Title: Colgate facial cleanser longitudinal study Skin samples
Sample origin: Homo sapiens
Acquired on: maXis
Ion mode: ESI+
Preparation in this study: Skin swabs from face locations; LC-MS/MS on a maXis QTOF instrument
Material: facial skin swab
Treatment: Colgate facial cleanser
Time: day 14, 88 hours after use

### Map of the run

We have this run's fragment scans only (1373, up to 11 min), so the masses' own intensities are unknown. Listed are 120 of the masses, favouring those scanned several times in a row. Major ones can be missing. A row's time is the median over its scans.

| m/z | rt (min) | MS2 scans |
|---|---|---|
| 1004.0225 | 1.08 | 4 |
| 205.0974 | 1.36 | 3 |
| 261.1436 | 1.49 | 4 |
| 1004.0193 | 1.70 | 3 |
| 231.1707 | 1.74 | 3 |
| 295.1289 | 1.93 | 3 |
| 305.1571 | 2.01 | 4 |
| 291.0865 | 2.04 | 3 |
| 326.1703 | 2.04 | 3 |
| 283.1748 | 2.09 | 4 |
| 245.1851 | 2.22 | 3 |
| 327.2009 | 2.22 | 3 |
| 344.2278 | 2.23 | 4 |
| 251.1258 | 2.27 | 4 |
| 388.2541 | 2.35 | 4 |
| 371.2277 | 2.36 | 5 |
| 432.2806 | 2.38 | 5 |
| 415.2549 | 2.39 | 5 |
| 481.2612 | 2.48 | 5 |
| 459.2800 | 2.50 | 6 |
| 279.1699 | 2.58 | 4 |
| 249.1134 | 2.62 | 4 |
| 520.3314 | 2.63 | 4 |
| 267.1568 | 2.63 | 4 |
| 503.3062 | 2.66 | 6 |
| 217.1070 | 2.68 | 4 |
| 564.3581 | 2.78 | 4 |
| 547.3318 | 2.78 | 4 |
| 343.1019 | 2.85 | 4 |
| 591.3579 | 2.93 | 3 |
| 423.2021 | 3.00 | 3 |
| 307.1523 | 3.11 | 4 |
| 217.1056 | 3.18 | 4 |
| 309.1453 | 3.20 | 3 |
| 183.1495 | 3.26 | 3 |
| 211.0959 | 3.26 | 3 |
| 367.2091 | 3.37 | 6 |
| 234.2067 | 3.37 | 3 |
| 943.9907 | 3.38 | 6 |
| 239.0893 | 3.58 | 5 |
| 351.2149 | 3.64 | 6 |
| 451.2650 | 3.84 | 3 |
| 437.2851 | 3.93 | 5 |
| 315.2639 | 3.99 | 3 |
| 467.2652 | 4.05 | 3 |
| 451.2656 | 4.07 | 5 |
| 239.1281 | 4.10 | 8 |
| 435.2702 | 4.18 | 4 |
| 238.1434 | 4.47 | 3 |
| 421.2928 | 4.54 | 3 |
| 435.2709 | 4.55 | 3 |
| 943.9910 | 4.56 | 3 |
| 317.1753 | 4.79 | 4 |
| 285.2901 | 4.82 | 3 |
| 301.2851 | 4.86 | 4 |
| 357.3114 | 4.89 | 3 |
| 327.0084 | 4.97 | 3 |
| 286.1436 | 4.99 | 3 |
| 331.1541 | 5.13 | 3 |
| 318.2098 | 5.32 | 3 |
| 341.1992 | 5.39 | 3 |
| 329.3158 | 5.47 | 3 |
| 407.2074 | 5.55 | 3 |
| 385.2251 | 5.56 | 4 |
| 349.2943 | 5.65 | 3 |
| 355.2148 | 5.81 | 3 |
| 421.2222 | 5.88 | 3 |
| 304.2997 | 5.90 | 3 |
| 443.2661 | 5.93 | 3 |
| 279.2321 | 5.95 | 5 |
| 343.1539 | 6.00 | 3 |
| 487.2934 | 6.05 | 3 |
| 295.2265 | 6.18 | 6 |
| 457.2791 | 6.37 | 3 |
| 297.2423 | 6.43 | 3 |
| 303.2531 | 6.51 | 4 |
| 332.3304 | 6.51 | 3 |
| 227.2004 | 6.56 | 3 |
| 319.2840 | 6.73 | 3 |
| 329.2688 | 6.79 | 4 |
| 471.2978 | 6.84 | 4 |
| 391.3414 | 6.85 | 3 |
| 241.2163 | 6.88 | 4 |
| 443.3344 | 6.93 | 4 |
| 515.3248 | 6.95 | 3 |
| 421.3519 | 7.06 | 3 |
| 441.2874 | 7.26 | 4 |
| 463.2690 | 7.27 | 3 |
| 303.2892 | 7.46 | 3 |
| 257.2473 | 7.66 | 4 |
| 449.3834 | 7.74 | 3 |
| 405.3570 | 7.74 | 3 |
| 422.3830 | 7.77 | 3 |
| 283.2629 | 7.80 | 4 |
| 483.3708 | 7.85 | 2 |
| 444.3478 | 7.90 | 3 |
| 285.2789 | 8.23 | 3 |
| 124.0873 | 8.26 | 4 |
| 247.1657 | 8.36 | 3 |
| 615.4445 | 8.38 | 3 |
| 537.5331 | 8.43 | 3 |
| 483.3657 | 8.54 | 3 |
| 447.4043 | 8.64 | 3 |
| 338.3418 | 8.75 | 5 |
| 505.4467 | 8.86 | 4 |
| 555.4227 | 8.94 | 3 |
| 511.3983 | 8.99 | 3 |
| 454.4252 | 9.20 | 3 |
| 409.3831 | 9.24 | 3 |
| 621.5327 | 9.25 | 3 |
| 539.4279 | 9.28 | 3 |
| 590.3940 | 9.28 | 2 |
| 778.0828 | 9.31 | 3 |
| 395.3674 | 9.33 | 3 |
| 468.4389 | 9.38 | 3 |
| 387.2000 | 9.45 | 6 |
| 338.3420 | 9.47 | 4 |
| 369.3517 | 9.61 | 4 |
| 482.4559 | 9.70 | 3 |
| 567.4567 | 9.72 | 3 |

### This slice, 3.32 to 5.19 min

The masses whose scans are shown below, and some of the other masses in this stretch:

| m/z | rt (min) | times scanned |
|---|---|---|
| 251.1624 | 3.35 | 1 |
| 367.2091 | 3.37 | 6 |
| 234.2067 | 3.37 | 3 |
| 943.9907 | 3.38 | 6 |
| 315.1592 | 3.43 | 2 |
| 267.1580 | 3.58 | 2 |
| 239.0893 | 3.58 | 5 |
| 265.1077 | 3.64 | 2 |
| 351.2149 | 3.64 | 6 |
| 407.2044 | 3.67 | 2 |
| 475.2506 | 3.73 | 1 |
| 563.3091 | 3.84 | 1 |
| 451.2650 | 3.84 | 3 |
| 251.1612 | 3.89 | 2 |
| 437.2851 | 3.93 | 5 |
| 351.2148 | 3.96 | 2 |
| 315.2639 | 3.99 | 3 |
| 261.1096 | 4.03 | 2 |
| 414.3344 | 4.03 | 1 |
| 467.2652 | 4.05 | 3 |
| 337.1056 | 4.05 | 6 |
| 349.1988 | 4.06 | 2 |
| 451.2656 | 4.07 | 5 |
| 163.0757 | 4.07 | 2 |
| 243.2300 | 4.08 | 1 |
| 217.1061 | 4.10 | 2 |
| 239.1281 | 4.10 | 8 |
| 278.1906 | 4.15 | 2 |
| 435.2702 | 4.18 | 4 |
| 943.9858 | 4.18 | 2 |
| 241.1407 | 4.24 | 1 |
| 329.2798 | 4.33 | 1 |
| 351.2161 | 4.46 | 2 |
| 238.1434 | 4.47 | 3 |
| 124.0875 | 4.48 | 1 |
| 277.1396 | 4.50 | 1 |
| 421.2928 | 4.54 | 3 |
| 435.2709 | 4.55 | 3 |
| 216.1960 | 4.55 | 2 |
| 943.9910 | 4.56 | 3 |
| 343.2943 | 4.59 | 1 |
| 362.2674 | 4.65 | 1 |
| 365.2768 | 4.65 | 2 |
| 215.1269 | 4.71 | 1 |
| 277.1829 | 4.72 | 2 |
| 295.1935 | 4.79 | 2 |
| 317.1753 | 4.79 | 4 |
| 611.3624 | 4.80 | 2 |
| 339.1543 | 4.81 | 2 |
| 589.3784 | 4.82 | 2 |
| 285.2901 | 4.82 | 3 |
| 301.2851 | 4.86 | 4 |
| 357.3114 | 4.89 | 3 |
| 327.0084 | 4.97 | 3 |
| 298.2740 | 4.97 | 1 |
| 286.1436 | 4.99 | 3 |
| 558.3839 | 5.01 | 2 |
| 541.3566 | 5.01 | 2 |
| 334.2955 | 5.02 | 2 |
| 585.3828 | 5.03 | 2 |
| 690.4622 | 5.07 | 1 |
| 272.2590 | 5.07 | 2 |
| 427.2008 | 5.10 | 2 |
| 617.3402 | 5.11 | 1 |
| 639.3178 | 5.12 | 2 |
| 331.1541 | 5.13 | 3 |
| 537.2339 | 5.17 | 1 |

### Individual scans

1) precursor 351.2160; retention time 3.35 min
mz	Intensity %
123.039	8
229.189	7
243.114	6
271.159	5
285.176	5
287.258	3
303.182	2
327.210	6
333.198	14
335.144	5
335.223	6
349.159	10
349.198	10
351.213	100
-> Best ion formula, uncertain: C20H31O5+. A better scan would help confirm this.

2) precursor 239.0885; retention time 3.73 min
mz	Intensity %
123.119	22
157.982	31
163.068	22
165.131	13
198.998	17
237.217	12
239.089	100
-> Best ion formula, uncertain: C10H16NaO5+. This ion alone may not settle the call.

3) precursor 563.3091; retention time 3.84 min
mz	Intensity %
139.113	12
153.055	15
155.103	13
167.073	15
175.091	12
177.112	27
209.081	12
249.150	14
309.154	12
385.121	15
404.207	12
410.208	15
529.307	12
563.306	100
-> Best ion formula, uncertain: C27H47O12+. A better scan would help confirm this.

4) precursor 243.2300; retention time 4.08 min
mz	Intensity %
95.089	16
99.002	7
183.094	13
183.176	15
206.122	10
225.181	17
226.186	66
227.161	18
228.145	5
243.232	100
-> Best ion formula, uncertain: C15H31O2+. A better scan would help confirm this. Some main peaks are unassigned, so the spectrum may be mixed.

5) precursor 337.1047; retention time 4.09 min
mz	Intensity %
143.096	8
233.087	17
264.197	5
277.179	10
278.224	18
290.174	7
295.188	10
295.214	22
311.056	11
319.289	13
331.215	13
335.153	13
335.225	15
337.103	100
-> Best ion formula, uncertain: C18H18NaO5+. This ion alone may not settle the call.

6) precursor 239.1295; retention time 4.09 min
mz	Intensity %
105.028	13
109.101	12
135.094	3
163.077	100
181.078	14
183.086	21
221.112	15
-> The ion is C13H19O4+. A better scan would help confirm this.

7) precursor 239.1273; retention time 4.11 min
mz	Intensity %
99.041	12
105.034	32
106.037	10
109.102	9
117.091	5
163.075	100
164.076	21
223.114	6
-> C13H19O4+; most likely C13H18O4 as [M+H]+. No structure assigned.
Assigned peaks: 105.034: C7H5O+ (loss of C6H14O3); 109.102: C8H13+ (loss of C5H6O4); 117.091: C6H13O2+ (loss of C7H6O2); 163.075: C10H11O2+ (loss of C3H8O2)

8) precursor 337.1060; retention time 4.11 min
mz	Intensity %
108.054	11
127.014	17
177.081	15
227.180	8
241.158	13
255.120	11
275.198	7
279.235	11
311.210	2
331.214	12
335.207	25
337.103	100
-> Best ion formula, uncertain: C18H18NaO5+. This ion alone may not settle the call.

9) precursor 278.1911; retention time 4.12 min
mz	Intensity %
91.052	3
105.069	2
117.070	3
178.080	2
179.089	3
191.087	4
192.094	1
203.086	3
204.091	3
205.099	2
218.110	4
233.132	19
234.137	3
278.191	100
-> The ion is C20H24N+. A better scan would help confirm this.
Assigned peaks: 105.069: C8H9+ (loss of C12H15N); 117.070: C9H9+ (loss of C11H15N); 233.132: C18H17+ (loss of C2H7N); 278.191: C20H24N+ precursor

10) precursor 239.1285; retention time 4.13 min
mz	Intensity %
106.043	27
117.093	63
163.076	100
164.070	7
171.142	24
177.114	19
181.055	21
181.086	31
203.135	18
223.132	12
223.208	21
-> The ion is C13H19O4+. A better scan would help confirm this.

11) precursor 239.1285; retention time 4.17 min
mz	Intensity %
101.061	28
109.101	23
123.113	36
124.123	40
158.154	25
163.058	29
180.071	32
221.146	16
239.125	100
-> Best ion formula, uncertain: C13H19O4+. A better scan would help confirm this.

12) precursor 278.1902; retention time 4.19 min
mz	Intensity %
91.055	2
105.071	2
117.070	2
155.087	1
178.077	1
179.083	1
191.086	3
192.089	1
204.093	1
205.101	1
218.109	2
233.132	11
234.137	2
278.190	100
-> The ion is C20H24N+.
Assigned peaks: 91.055: C7H7+ (loss of C13H17N); 105.071: C8H9+ (loss of C12H15N); 117.070: C9H9+ (loss of C11H15N); 191.086: C15H11+ (loss of C5H13N); 205.101: C16H13+ (loss of C4H11N); 233.132: C18H17+ (loss of C2H7N); 278.190: C20H24N+ precursor

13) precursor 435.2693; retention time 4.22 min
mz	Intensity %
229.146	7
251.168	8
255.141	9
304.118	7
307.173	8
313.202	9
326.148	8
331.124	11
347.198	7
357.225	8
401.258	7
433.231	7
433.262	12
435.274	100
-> Best ion formula, uncertain: C25H39O6+. A better scan would help confirm this.

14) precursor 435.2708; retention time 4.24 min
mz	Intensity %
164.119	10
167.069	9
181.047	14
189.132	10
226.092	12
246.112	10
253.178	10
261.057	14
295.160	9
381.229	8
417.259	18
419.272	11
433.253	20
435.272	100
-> Best ion formula, uncertain: C25H39O6+. A better scan would help confirm this.

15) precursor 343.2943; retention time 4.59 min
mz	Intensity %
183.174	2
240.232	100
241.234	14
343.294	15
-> The ion is C19H39N2O3+. Likely class: Carboxylic acids and derivatives.
Assigned peaks: 240.232: C15H30NO+ (loss of C4H9NO2); 343.294: C19H39N2O3+ precursor

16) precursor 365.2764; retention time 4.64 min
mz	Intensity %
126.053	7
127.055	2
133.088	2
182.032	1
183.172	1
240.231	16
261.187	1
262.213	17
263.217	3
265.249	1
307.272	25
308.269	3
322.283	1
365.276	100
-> Lauramidopropyl betaine, CCCCCCCCCCCC(=O)NCCC[N+](C)(C)CC(=O)[O-] or a close isomer (C19H38N2O3, [M+Na]+).
Assigned peaks: 240.231: C15H30NO+ (loss of C4H8NNaO2); 262.213: C15H29NNaO+ (loss of C4H9NO2); 265.249: C16H34NaO+ (loss of C3H4N2O2); 365.276: C19H38N2NaO3+ precursor

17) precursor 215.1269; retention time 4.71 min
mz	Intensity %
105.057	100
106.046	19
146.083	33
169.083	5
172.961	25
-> Formula candidates: C12H15N4+ 0.17.

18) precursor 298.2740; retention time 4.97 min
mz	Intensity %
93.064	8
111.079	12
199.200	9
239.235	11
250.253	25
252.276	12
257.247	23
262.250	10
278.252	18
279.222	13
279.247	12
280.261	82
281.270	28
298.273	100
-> The ion is C18H36NO2+.
Assigned peaks: 239.235: C16H31O+ (loss of C2H5NO); 250.253: C17H32N+ (loss of CH4O2); 257.247: C16H33O2+ (loss of C2H3N); 280.261: C18H34NO+ (loss of H2O); 298.273: C18H36NO2+ precursor
Structure candidates for C18H35NO2 [M+H]+, most likely first: Cassine, CC(=O)CCCCCCCCCCC1CCC(O)C(C)N1, p=0.12; something else, p=0.88

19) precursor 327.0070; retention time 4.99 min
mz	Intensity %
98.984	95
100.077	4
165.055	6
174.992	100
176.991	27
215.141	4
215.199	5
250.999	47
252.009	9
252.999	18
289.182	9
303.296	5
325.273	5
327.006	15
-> The ion is C9H19Cl3O4P+. A better scan would help confirm this.

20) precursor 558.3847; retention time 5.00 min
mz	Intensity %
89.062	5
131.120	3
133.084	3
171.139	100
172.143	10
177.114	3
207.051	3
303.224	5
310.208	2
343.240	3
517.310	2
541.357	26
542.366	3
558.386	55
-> [M+NH4]+ of C26H52O11, probably CCCCCCCC(=O)OCCOCCOCCOCCOCCOCCOCCOCCOCCO.
Assigned peaks: 171.139: C10H19O2+ (piece *CCOC(=O)CCCCCCC); 541.357: C26H53O11+ (loss of NH3); 558.386: C26H56NO11+ precursor
Structure candidates for C26H52O11 [M+NH4]+, most likely first: CCCCCCCC(=O)OCCOCCOCCOCCOCCOCCOCCOCCOCCO, p=0.71; CCCCC(CC)C(=O)OCCOCCOCCOCCOCCOCCOCCOCCOCCO, p=0.05; something else, p=0.24

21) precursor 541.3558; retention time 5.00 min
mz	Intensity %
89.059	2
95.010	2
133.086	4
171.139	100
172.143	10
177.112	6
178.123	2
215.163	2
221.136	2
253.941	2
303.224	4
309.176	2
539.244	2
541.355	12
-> Comes out with scan 20, and the two masses fit one molecule, C26H52O11, as [M+NH4]+ there and [M+H]+ here. So this ion is probably C26H53O11+.
Assigned peaks: 133.086: C6H13O3+; 171.139: C10H19O2+; 177.112: C8H17O4+; 541.355: C26H53O11+ precursor
Structure candidates for C26H52O11 [M+H]+, most likely first: CCCCCCCC(=O)OCCOCCOCCOCCOCCOCCOCCOCCOCCO, p=0.51; CCCCC(CC)C(=O)OCCOCCOCCOCCOCCOCCOCCOCCOCCO, p=0.14; something else, p=0.35

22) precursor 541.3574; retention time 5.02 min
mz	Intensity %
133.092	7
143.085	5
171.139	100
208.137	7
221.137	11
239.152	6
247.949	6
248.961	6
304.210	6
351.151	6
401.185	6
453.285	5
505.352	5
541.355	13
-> Elutes with scan 20, and together they fit one molecule, C26H52O11, as [M+NH4]+ there and [M+H]+ here. So this ion is probably C26H53O11+.
Assigned peaks: 143.085: C11H11+; 171.139: C10H19O2+; 221.137: C10H21O5+; 453.285: C25H41O7+; 541.355: C26H53O11+ precursor
Structure candidates for C26H52O11 [M+H]+, most likely first: CCCCCCCC(=O)OCCOCCOCCOCCOCCOCCOCCOCCOCCO, p=0.46; CCCCC(CC)C(=O)OCCOCCOCCOCCOCCOCCOCCOCCOCCO, p=0.13; something else, p=0.41

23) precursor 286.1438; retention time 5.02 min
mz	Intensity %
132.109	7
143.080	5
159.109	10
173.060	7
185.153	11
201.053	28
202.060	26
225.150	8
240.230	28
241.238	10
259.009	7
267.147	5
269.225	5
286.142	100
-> C17H20NO3+; most likely C17H19NO3 as [M+H]+. No structure assigned.

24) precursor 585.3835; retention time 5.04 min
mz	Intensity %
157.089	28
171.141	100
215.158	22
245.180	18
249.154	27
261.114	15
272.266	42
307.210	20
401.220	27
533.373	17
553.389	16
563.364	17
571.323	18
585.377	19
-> Best ion formula, uncertain: C28H57O12+. A better scan would help confirm this. Some main peaks are unassigned, so the spectrum may be mixed.

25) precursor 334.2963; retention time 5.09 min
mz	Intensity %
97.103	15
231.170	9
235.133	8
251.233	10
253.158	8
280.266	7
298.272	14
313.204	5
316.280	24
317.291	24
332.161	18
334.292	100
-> Best ion formula, uncertain: C18H40NO4+. A better scan would help confirm this.

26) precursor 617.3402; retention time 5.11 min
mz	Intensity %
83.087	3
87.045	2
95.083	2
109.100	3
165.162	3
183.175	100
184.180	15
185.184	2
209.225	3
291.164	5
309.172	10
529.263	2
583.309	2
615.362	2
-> The ion is C28H57O10S2+.
Assigned peaks: 183.175: C12H23O+; 291.164: C14H27O4S+

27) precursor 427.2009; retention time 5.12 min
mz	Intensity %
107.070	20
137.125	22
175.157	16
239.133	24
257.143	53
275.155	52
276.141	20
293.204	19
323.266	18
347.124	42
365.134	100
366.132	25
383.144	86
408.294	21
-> The ion is C18H35O9S+. A better scan would help confirm this. Some main peaks are unassigned, so the spectrum may be mixed.

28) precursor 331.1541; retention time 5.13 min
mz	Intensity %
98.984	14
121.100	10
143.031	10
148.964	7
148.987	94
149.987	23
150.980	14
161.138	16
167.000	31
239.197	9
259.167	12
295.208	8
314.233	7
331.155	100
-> Best ion formula, uncertain: C14H28NaO5S+.
Assigned peaks: 143.031: C4H8NaO4+ (loss of C10H20OS); 148.987: C2H6NaO4S+ (loss of C12H22O); 167.000: C4H7O5S+ (loss of C10H21Na); 239.197: C13H28NaO2+ (loss of CO3S); 331.155: C14H28NaO5S+ precursor
Structure candidates for C14H28O5S [M+Na]+, most likely first: 2-dodecanoyloxyethanesulfonic acid, CCCCCCCCCCCC(=O)OCCS(=O)(=O)O, p=0.46; something else, p=0.54

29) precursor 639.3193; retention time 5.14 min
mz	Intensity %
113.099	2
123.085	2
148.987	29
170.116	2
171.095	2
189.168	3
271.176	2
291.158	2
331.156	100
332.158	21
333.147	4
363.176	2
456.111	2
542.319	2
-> The ion is C28H56NaO10S2+.
Assigned peaks: 148.987: C2H6NaO4S+

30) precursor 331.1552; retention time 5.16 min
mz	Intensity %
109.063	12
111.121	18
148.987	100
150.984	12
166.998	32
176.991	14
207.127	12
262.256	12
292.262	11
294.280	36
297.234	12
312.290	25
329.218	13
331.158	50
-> Best ion formula, uncertain: C14H28NaO5S+. A better scan would help confirm this.

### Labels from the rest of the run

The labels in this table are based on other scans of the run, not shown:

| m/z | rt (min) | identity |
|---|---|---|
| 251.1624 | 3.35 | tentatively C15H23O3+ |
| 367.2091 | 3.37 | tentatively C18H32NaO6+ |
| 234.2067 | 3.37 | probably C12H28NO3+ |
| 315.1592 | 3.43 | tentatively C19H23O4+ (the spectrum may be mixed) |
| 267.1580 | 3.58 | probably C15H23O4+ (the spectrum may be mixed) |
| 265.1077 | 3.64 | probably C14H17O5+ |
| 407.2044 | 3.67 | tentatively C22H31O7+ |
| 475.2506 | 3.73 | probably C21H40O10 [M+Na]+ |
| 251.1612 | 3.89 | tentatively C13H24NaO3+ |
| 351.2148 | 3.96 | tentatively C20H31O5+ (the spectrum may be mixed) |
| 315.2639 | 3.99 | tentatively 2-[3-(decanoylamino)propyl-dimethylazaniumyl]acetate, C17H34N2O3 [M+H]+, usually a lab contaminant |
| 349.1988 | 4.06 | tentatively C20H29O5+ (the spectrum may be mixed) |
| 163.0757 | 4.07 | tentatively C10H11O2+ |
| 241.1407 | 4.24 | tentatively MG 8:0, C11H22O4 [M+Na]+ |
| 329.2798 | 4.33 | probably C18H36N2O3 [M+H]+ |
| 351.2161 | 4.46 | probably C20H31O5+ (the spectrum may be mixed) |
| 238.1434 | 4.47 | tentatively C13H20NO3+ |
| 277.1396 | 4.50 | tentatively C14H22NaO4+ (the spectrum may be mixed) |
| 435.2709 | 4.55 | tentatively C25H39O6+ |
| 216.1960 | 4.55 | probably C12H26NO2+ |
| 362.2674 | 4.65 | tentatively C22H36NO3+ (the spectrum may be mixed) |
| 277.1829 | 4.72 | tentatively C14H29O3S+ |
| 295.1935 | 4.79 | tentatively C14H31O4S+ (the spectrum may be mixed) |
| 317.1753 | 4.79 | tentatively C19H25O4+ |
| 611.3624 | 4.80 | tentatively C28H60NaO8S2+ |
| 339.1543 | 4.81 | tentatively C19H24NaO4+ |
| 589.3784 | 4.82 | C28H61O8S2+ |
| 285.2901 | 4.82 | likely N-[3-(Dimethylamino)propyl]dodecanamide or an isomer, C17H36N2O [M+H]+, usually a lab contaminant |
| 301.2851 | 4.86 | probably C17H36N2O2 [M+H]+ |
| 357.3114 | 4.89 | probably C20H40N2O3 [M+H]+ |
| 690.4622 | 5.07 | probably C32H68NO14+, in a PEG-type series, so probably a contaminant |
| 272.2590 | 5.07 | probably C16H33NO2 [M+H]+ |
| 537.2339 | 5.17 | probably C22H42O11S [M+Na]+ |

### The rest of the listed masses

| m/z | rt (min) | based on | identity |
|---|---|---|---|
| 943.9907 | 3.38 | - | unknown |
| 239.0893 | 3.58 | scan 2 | tentatively C10H16NaO5+ |
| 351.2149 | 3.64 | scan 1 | tentatively C20H31O5+ |
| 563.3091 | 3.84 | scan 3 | tentatively C27H47O12+ |
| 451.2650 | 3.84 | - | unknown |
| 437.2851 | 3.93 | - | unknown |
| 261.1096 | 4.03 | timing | probably [M+Na]+ of the molecule that gives 239.1281 (C13H18O4) |
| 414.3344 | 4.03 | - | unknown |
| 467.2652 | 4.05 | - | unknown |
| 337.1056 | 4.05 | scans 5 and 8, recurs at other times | tentatively C18H18NaO5+ (perhaps background, or a peak's tail) |
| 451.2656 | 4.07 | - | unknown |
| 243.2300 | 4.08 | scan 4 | tentatively C15H31O2+ (the spectrum may be mixed) |
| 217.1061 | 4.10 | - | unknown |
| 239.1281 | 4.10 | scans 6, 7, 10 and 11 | probably C13H18O4 [M+H]+ |
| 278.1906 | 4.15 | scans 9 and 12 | probably C20H24N+ |
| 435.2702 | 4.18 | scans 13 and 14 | tentatively C25H39O6+ |
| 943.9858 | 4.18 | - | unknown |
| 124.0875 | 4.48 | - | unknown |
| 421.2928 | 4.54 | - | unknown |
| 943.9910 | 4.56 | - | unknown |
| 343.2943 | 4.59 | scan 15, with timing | probably [M+H]+ of the molecule that gives 365.2768 (Lauramidopropyl betaine or an isomer), usually a lab contaminant |
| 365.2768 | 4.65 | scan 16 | Lauramidopropyl betaine or an isomer, C19H38N2O3 [M+Na]+, usually a lab contaminant |
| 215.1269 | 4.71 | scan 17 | unknown |
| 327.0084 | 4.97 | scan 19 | probably C9H19Cl3O4P+ |
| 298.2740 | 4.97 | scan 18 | C18H36NO2+ |
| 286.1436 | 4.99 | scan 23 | probably C17H19NO3 [M+H]+ |
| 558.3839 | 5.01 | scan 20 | likely CCCCCCCC(=O)OCCOCCOCCOCCOCCOCCOCCOCCOCCO, C26H52O11 [M+NH4]+, usually a lab contaminant |
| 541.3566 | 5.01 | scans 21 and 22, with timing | probably [M+H]+ of the molecule that gives 558.3839 (likely CCCCCCCC(=O)OCCOCCOCCOCCOCCOCCOCCOCCOCCO), usually a lab contaminant |
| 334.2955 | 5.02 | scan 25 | tentatively C18H40NO4+ |
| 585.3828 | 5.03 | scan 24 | tentatively C28H57O12+ (the spectrum may be mixed) |
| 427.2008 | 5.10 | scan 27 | probably C18H35O9S+ (the spectrum may be mixed) |
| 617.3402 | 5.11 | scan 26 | C28H57O10S2+ |
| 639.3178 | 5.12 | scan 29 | C28H56NaO10S2+ |
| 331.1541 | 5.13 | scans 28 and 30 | tentatively C14H28NaO5S+ |

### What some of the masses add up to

- At 4.10 min, 2 masses probably come from one molecule, C13H18O4: 239.1281 [M+H]+ and 261.1096 [M+Na]+.
- At 4.65 min, 2 masses probably come from one molecule, Lauramidopropyl betaine or an isomer (C19H38N2O3), usually a lab contaminant: 365.2768 [M+Na]+ and 343.2943 [M+H]+.
- At 5.01 min, 2 masses probably come from one molecule, likely CCCCCCCC(=O)OCCOCCOCCOCCOCCOCCOCCOCCOCCO (C26H52O11), usually a lab contaminant: 558.3839 [M+NH4]+ and 541.3566 [M+H]+.